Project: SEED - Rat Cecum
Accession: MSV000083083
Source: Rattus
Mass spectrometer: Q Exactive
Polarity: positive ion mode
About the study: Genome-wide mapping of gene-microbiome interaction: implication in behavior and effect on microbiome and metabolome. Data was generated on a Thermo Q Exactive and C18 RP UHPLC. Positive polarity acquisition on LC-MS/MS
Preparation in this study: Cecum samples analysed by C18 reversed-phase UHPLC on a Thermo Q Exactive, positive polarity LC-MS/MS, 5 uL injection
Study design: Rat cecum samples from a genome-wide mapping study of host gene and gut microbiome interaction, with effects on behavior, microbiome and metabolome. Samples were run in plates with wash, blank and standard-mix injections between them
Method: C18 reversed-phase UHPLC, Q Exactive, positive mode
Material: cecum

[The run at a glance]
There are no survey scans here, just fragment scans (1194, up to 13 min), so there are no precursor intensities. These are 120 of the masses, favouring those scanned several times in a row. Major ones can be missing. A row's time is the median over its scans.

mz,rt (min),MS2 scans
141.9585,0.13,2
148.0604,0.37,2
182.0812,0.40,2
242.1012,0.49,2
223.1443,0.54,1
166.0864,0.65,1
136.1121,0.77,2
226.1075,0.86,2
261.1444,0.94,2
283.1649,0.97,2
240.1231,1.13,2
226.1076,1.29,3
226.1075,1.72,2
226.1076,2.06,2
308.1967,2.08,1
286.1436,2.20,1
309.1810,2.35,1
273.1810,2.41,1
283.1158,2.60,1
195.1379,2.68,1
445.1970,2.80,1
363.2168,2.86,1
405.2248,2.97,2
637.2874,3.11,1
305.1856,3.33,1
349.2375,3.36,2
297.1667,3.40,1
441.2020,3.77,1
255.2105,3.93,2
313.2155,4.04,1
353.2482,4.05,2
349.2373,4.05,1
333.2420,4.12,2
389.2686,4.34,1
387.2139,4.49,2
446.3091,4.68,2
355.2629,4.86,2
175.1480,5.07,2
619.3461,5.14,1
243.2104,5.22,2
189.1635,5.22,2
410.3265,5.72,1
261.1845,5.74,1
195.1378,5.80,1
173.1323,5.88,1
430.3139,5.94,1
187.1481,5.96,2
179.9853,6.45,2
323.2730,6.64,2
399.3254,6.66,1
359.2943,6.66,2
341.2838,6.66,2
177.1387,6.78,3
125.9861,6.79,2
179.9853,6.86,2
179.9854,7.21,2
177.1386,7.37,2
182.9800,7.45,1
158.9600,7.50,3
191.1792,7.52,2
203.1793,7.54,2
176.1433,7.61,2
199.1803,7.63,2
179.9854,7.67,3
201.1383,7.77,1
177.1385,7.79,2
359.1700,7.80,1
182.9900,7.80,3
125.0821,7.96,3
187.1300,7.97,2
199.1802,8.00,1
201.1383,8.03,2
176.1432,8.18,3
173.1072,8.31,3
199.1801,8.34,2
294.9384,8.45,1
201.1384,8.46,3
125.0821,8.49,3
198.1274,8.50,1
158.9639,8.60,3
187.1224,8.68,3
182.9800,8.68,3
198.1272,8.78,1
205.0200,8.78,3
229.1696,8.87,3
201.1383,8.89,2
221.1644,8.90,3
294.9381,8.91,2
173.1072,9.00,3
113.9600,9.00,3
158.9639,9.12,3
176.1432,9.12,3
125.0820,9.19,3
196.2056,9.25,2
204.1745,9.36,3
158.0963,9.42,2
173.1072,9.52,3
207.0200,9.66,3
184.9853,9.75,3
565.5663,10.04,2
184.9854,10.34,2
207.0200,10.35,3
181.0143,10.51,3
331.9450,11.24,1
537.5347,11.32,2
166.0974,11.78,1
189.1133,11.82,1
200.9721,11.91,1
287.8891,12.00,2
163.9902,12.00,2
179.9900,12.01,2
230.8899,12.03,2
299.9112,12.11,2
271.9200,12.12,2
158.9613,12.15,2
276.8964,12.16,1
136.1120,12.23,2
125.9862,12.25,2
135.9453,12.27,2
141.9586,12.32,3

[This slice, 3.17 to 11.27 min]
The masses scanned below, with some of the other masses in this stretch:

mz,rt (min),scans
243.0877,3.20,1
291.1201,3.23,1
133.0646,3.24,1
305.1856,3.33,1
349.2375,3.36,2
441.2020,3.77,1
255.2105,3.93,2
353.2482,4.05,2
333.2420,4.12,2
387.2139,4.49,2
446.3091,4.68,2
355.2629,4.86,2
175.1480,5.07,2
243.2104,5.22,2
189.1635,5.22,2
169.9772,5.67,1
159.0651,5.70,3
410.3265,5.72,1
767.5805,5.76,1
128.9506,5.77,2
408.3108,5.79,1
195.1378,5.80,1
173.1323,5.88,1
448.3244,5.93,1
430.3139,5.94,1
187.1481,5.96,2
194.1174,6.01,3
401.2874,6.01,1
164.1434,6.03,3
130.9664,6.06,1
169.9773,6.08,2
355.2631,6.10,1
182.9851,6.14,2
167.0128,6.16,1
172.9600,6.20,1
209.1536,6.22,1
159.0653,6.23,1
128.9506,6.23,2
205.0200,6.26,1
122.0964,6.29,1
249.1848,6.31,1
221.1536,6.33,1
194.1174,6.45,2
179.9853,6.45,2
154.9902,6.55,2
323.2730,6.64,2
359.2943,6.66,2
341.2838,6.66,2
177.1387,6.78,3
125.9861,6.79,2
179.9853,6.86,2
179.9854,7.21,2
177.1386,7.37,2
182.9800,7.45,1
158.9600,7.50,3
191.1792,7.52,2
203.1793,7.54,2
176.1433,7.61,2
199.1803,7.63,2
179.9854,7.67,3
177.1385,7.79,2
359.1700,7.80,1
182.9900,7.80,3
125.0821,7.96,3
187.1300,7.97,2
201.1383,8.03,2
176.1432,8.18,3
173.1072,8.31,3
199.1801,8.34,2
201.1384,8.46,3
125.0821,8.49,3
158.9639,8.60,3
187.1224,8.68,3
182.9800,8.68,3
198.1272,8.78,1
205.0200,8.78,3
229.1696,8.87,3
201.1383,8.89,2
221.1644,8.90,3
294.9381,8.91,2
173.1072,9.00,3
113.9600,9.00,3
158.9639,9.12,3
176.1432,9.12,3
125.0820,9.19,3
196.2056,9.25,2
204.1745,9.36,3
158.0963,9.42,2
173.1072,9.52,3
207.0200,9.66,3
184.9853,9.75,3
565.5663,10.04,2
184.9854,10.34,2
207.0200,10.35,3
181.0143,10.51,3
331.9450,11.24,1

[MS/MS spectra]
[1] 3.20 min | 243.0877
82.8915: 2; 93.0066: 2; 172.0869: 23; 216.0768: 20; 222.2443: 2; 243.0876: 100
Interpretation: Fragments: 216.0768 C11H10N3O2+, 172.0869 C10H10N3+. Tentatively lumichrome, Cc1cc2nc3[nH]c(=O)[nH]c(=O)c3nc2cc1C (C12H10N4O2, [M+H]+). Estimated probability 0.63. Class: Pteridines and derivatives.
Candidates for C12H10N4O2 [M+H]+, with the chance of each: lumichrome, Cc1cc2nc3[nH]c(=O)[nH]c(=O)c3nc2cc1C: 0.63; Cc1cc(C)c2nc3c(=O)[nH][nH]c(=O)c3nc2c1: 0.06; 6,9-dimethyl-1H-benzo[g]pteridine-2,4-dione, Cc1ccc(C)c2nc3c(=O)[nH]c(=O)[nH]c3nc12: 0.05; 7,9-dimethyl-1H-benzo[g]pteridine-2,4-dione, Cc1cc(C)c2nc3[nH]c(=O)[nH]c(=O)c3nc2c1: 0.04; none of these: 0.22

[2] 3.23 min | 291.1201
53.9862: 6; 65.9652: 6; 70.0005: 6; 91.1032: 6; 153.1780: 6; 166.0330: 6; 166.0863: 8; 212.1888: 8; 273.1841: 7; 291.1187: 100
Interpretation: The ion is C14H20NaO5+. A better scan would help confirm this.

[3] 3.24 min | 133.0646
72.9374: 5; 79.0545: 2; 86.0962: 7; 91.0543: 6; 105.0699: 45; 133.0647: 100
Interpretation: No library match. No formula scored well. Mass differences fit CO to 105.0699, C2H2O to 91.0543. By mass alone: 105.0699 C8H9+, 91.0543 C7H7+, 86.0962 C5H12N+. Commonly read as 86.0962 (leucine or isoleucine immonium), though other structures fit.

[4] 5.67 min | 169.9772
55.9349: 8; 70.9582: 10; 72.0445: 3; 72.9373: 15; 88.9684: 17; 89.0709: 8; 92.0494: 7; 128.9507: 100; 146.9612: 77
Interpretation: Reads as inorganic or metal-containing ion. Estimated probability 0.80.

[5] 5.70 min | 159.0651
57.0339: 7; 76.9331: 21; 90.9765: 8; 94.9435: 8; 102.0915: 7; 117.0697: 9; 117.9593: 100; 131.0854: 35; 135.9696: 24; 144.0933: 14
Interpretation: Reads as inorganic or metal-containing ion. A better scan would help confirm this. Estimated probability 0.78.

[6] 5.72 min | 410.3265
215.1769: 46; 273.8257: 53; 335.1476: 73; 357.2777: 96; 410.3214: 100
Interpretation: Tentatively Deoxycholic acid, CC(CCC(=O)O)C1CCC2C3CCC4CC(O)CCC4(C)C3CC(O)C12C or a related isomer (C24H40O4, [M+NH4]+).

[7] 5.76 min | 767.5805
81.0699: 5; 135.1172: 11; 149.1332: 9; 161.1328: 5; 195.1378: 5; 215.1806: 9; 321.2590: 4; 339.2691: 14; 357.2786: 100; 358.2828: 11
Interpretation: Assigned product ions: 357.2786 C24H37O2+, 339.2691 C24H35O+, 135.1172 C10H15+. Tentatively CC(CCC(=O)OC1CCC2(C)C(CCC3C2CC(O)C2(C)C(C(C)CCC(=O)O)CCC32)C1)C1CCC2C3CCC4CC(O)CCC4(C)C3CC(O)C12C or a related isomer (C48H78O7, [M+H]+). Estimated probability 0.51. Class: Steroids and steroid derivatives.

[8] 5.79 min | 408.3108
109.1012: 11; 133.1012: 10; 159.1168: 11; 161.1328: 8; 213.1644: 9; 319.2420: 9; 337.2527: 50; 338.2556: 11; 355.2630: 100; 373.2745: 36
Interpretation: Fragment formulas: 373.2745 C24H37O3+, 355.2630 C24H35O2+, 337.2527 C24H33O+, 159.1168 C12H15+, 133.1012 C10H13+, 109.1012 C8H13+. Tentatively 7alpha-hydroxy-3-oxo-5beta-cholan-24-oate, CC(CCC(=O)O)C1CCC2C3C(O)CC4CC(=O)CCC4(C)C3CCC12C or a related isomer (C24H38O4, [M+NH4]+). Estimated probability 0.66. Class: Steroids and steroid derivatives.

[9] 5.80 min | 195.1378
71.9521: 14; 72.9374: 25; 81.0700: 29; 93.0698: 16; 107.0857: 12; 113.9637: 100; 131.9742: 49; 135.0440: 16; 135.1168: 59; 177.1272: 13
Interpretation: Fragment formulas: 135.1168 C10H15+, 93.0698 C7H9+, 81.0700 C6H9+. Likely formula C12H18O2 ([M+H]+, ion C12H19O2+). Much of the strong signal is not assigned to this ion.

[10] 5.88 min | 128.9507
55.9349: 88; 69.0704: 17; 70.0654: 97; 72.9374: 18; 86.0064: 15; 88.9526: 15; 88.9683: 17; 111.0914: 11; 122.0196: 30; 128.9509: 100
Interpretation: Likely iron adduct ion: FeC2H3NO2+. A better scan would help confirm this. Estimated probability 0.95.

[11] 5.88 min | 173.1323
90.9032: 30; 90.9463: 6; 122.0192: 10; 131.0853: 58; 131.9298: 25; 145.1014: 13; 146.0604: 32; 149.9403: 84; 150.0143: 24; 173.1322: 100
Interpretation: Fragments: 145.1014 C11H13+, 131.0853 C10H11+. Tentative composition C13H17+.

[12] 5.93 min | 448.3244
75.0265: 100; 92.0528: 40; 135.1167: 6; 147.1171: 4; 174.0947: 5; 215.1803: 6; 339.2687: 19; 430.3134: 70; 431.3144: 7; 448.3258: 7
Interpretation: Tentative composition C27H46NO2S+. Estimated probability 0.58.
Candidates for C27H47NO3S [M+H-H2O]+, with the chance of each: CSCCNC(=O)CCC(C)C1CCC2C3C(O)CC4CC(O)CCC4(C)C3CCC12C: 0.41; CSCCNC(=O)CCC(C)C1CCC2C3CCC4CC(O)CCC4(C)C3CC(O)C12C: 0.05; none of these: 0.54

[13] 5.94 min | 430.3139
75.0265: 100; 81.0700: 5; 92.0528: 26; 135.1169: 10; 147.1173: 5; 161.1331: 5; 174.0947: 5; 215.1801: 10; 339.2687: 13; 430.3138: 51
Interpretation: Likely formula C27H47NO3S ([M+H-2H2O]+, ion C27H44NOS+). A better scan would help confirm this. Estimated probability 0.76.
Candidates for C27H47NO3S [M+H-2H2O]+, with the chance of each: CSCCNC(=O)CCC(C)C1CCC2C3C(O)CC4CC(O)CCC4(C)C3CCC12C: 0.17; CSCCNC(=O)CCC(C)C1CCC2C3CC(O)C4CC(O)CCC4(C)C3CCC12C (in silico): 0.08; CSCCNC(=O)CCC(C)C1CCC2C3CCC4CC(O)CCC4(C)C3CC(O)C12C: 0.03; none of these: 0.72

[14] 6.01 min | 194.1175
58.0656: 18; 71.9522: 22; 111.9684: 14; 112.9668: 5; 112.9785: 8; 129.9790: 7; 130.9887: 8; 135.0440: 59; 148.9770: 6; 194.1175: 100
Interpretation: Peaks explained: 135.0440 C8H7O2+, 58.0656 C3H8N+. Likely formula C11H16NO2 ([M]+, ion C11H16NO2+). Estimated probability 0.80.
Candidates for C11H16NO2 [M]+, with the chance of each: (4-carboxyphenyl)methyl-trimethylazanium, C[N+](C)(C)Cc1ccc(C(=O)O)cc1: 0.48; (3-carboxyphenyl)methyl-trimethylazanium, C[N+](C)(C)Cc1cccc(C(=O)O)c1: 0.03; none of these: 0.49

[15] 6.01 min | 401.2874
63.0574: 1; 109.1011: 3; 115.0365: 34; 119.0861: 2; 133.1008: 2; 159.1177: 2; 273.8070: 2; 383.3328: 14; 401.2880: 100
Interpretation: Assigned ions: 133.1008 C10H13+, 119.0861 C9H11+, 115.0365 C3H8NaO3+, 109.1011 C8H13+. Likely formula C20H42O6 ([M+Na]+, ion C20H42NaO6+). Estimated probability 0.82.

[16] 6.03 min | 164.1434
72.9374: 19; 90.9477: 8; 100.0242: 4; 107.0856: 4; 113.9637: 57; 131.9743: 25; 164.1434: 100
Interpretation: Reads as inorganic or metal-containing ion. Estimated probability 0.80.

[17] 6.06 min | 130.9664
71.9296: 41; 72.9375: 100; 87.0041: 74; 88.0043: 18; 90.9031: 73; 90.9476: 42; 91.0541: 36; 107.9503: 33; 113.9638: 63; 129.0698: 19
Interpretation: Reads as inorganic or metal-containing ion. Estimated probability 0.80.

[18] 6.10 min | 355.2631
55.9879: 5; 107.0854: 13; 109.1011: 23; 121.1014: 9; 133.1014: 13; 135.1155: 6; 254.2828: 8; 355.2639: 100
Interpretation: Fragment formulas: 133.1014 C10H13+, 121.1014 C9H13+, 109.1011 C8H13+, 107.0854 C8H11+. Tentative composition C24H35O2+. Estimated probability 0.83.
Candidates for C24H34O2 [M+H]+, with the chance of each: C=CC(C)=CC=CC(C)=CC(=C(CC)C(=O)O)C1=C(C)CCCC1(C)C: 0.09; 5beta-Chola-3,8(14),11-trien-24-oic Acid, CC(CCC(=O)O)C1CCC2=C3CCC4C=CCCC4(C)C3C=CC21C: 0.04; none of these: 0.87

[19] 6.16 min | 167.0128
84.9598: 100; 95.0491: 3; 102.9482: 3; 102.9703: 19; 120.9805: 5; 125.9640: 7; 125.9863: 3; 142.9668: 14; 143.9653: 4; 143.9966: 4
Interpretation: Reads as inorganic or metal-containing ion. Estimated probability 0.80.

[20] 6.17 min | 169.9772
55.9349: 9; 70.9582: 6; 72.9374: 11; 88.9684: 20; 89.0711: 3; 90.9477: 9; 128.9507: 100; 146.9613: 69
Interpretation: Reads as inorganic or metal-containing ion. Estimated probability 0.80.

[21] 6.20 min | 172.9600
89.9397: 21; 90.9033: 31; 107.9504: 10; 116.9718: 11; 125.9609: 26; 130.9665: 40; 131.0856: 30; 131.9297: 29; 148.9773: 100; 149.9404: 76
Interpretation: Reads as inorganic or metal-containing ion. Estimated probability 0.80.

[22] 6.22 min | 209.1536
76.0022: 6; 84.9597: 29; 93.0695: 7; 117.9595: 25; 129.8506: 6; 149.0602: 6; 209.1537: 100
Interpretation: Tentative composition C13H21O2+. A better scan would help confirm this.

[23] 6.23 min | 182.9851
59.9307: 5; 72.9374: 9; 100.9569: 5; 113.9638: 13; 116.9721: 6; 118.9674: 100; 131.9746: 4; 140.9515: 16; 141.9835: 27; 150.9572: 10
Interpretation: Reads as inorganic or metal-containing ion. Estimated probability 0.80.

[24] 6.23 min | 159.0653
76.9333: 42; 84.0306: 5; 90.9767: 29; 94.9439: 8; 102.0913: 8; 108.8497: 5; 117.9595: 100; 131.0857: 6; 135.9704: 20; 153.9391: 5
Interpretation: Reads as inorganic or metal-containing ion. Estimated probability 0.80.

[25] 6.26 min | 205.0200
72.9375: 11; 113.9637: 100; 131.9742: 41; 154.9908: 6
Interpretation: Reads as inorganic or metal-containing ion. Estimated probability 0.80.

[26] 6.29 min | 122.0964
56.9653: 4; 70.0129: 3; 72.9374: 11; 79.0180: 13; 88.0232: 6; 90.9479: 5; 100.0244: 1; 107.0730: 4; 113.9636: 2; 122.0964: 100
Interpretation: The ion is C8H12N+. A better scan would help confirm this.

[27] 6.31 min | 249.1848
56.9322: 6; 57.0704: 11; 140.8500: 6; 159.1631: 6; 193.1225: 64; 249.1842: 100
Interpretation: Peaks explained: 193.1225 C12H17O2+, 57.0704 C4H9+. Likely formula C16H24O2 ([M+H]+, ion C16H25O2+). Estimated probability 0.88.
Candidates for C16H24O2 [M+H]+, with the chance of each: 3',5'-Bis(tert-butyl)-4'-hydroxyacetophenone, CC(=O)c1cc(C(C)(C)C)c(O)c(C(C)(C)C)c1: 0.49; 4-tert-butyl-2,2,6,7-tetramethyl-3H-1-benzofuran-5-ol, Cc1c(C)c2c(c(C(C)(C)C)c1O)CC(C)(C)O2: 0.12; none of these: 0.39

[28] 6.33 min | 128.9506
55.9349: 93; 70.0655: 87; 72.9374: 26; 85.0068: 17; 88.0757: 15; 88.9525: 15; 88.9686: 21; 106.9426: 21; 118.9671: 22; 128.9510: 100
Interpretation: Likely iron adduct ion: FeC2H3NO2+. A better scan would help confirm this. Estimated probability 0.95.

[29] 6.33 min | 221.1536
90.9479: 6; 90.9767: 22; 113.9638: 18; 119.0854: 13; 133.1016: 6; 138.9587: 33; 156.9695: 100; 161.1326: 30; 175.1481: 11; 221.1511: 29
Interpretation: Assigned ions: 175.1481 C13H19+, 161.1326 C12H17+, 133.1016 C10H13+, 119.0854 C9H11+. Tentative composition C14H21O2+. Much of the strong signal is not assigned to this ion.

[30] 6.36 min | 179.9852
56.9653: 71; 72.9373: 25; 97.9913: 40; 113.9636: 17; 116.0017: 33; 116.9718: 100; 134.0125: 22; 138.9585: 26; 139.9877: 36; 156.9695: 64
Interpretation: Reads as inorganic or metal-containing ion. Estimated probability 0.80.

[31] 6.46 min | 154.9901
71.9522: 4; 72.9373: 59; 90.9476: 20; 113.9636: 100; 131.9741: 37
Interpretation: Reads as inorganic or metal-containing ion. Estimated probability 0.80.

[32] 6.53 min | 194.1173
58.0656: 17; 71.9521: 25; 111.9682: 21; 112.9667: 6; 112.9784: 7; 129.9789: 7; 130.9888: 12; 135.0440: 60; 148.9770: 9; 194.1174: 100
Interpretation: Fragment formulas: 135.0440 C8H7O2+, 58.0656 C3H8N+. Likely formula C11H16NO2 ([M]+, ion C11H16NO2+).

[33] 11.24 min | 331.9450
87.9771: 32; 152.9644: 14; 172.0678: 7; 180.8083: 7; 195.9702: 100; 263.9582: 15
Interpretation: Reads as inorganic or metal-containing ion. Estimated probability 0.80.

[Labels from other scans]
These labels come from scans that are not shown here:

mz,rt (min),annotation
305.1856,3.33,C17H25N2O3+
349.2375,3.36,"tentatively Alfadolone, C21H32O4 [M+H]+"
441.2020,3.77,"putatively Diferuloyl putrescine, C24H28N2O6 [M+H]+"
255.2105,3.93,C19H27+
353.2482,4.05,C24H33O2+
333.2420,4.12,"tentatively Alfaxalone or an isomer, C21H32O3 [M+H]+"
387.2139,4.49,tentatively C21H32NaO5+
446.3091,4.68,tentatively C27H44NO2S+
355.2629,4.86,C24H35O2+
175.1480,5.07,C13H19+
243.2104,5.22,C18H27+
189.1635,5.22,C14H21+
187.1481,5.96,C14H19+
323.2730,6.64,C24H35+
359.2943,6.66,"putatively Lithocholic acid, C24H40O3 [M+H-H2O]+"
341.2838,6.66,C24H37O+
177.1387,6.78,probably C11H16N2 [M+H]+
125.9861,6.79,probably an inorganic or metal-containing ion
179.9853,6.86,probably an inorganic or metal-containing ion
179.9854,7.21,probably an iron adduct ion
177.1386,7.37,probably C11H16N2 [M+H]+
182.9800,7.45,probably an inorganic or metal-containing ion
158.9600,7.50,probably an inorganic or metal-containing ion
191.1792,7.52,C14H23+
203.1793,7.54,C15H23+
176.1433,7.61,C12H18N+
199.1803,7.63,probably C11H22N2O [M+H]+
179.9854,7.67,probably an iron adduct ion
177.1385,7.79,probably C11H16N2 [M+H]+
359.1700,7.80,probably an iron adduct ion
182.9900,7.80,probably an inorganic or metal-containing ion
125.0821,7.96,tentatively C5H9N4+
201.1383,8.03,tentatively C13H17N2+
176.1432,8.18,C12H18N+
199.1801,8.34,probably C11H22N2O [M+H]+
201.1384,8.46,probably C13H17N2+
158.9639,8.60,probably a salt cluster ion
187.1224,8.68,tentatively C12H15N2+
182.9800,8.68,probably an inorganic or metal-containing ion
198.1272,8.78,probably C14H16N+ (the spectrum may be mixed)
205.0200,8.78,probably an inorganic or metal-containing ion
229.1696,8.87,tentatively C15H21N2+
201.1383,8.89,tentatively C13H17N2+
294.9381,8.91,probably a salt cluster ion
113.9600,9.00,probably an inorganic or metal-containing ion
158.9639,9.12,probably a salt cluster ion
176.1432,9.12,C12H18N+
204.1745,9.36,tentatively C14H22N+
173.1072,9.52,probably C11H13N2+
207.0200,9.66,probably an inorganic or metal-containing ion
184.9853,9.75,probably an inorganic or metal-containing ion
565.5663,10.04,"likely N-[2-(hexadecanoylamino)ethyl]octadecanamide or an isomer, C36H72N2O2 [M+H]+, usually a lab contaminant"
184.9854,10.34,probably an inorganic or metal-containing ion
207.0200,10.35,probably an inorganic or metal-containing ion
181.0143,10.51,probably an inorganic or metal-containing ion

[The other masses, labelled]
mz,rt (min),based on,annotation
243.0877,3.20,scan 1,"tentatively lumichrome, C12H10N4O2 [M+H]+"
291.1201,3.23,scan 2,probably C14H20NaO5+
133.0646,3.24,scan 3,unknown
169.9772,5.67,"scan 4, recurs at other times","probably an inorganic or metal-containing ion (perhaps background, or a peak's tail)"
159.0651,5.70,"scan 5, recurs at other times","probably an inorganic or metal-containing ion (perhaps background, or a peak's tail)"
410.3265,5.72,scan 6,"tentatively Deoxycholic acid or an isomer, C24H40O4 [M+NH4]+"
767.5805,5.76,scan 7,"tentatively CC(CCC(=O)OC1CCC2(C)C(CCC3C2CC(O)C2(C)C(C(C)CCC(=O)O)CCC32)C1)C1CCC2C3CCC4CC(O)CCC4(C)C3CC(O)C12C or an isomer, C48H78O7 [M+H]+"
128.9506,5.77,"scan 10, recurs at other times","probably an iron adduct ion (perhaps background, or a peak's tail)"
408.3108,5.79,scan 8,"tentatively 7alpha-hydroxy-3-oxo-5beta-cholan-24-oate or an isomer, C24H38O4 [M+NH4]+"
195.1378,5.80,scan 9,probably C12H18O2 [M+H]+ (the spectrum may be mixed)
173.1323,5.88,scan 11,tentatively C13H17+
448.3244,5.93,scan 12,tentatively C27H46NO2S+
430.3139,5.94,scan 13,probably C27H47NO3S [M+H-2H2O]+
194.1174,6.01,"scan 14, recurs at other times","probably C11H16NO2 [M]+ (perhaps background, or a peak's tail)"
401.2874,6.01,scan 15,probably C20H42O6 [M+Na]+
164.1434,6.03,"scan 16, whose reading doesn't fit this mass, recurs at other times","unknown (perhaps background, or a peak's tail)"
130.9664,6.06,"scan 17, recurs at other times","probably an inorganic or metal-containing ion (perhaps background, or a peak's tail)"
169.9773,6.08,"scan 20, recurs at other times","probably an inorganic or metal-containing ion (perhaps background, or a peak's tail)"
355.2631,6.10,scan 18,tentatively C24H35O2+
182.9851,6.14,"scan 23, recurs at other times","probably an inorganic or metal-containing ion (perhaps background, or a peak's tail)"
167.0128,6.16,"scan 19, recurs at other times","probably an inorganic or metal-containing ion (perhaps background, or a peak's tail)"
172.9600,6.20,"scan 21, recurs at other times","probably an inorganic or metal-containing ion (perhaps background, or a peak's tail)"
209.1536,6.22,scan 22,tentatively C13H21O2+
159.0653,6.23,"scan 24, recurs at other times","probably an inorganic or metal-containing ion (perhaps background, or a peak's tail)"
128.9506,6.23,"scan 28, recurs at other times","probably an iron adduct ion (perhaps background, or a peak's tail)"
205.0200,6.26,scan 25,probably an inorganic or metal-containing ion
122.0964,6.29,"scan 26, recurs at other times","probably C8H12N+ (perhaps background, or a peak's tail)"
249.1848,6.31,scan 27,probably C16H24O2 [M+H]+
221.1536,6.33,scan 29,tentatively C14H21O2+ (the spectrum may be mixed)
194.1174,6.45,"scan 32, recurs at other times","probably C11H16NO2 [M]+ (perhaps background, or a peak's tail)"
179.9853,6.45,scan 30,probably an inorganic or metal-containing ion
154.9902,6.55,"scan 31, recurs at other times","probably an inorganic or metal-containing ion (perhaps background, or a peak's tail)"
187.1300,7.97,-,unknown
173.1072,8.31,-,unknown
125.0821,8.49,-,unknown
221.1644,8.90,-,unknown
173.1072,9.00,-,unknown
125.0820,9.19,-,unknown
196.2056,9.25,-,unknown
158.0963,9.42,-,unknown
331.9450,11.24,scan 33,probably an inorganic or metal-containing ion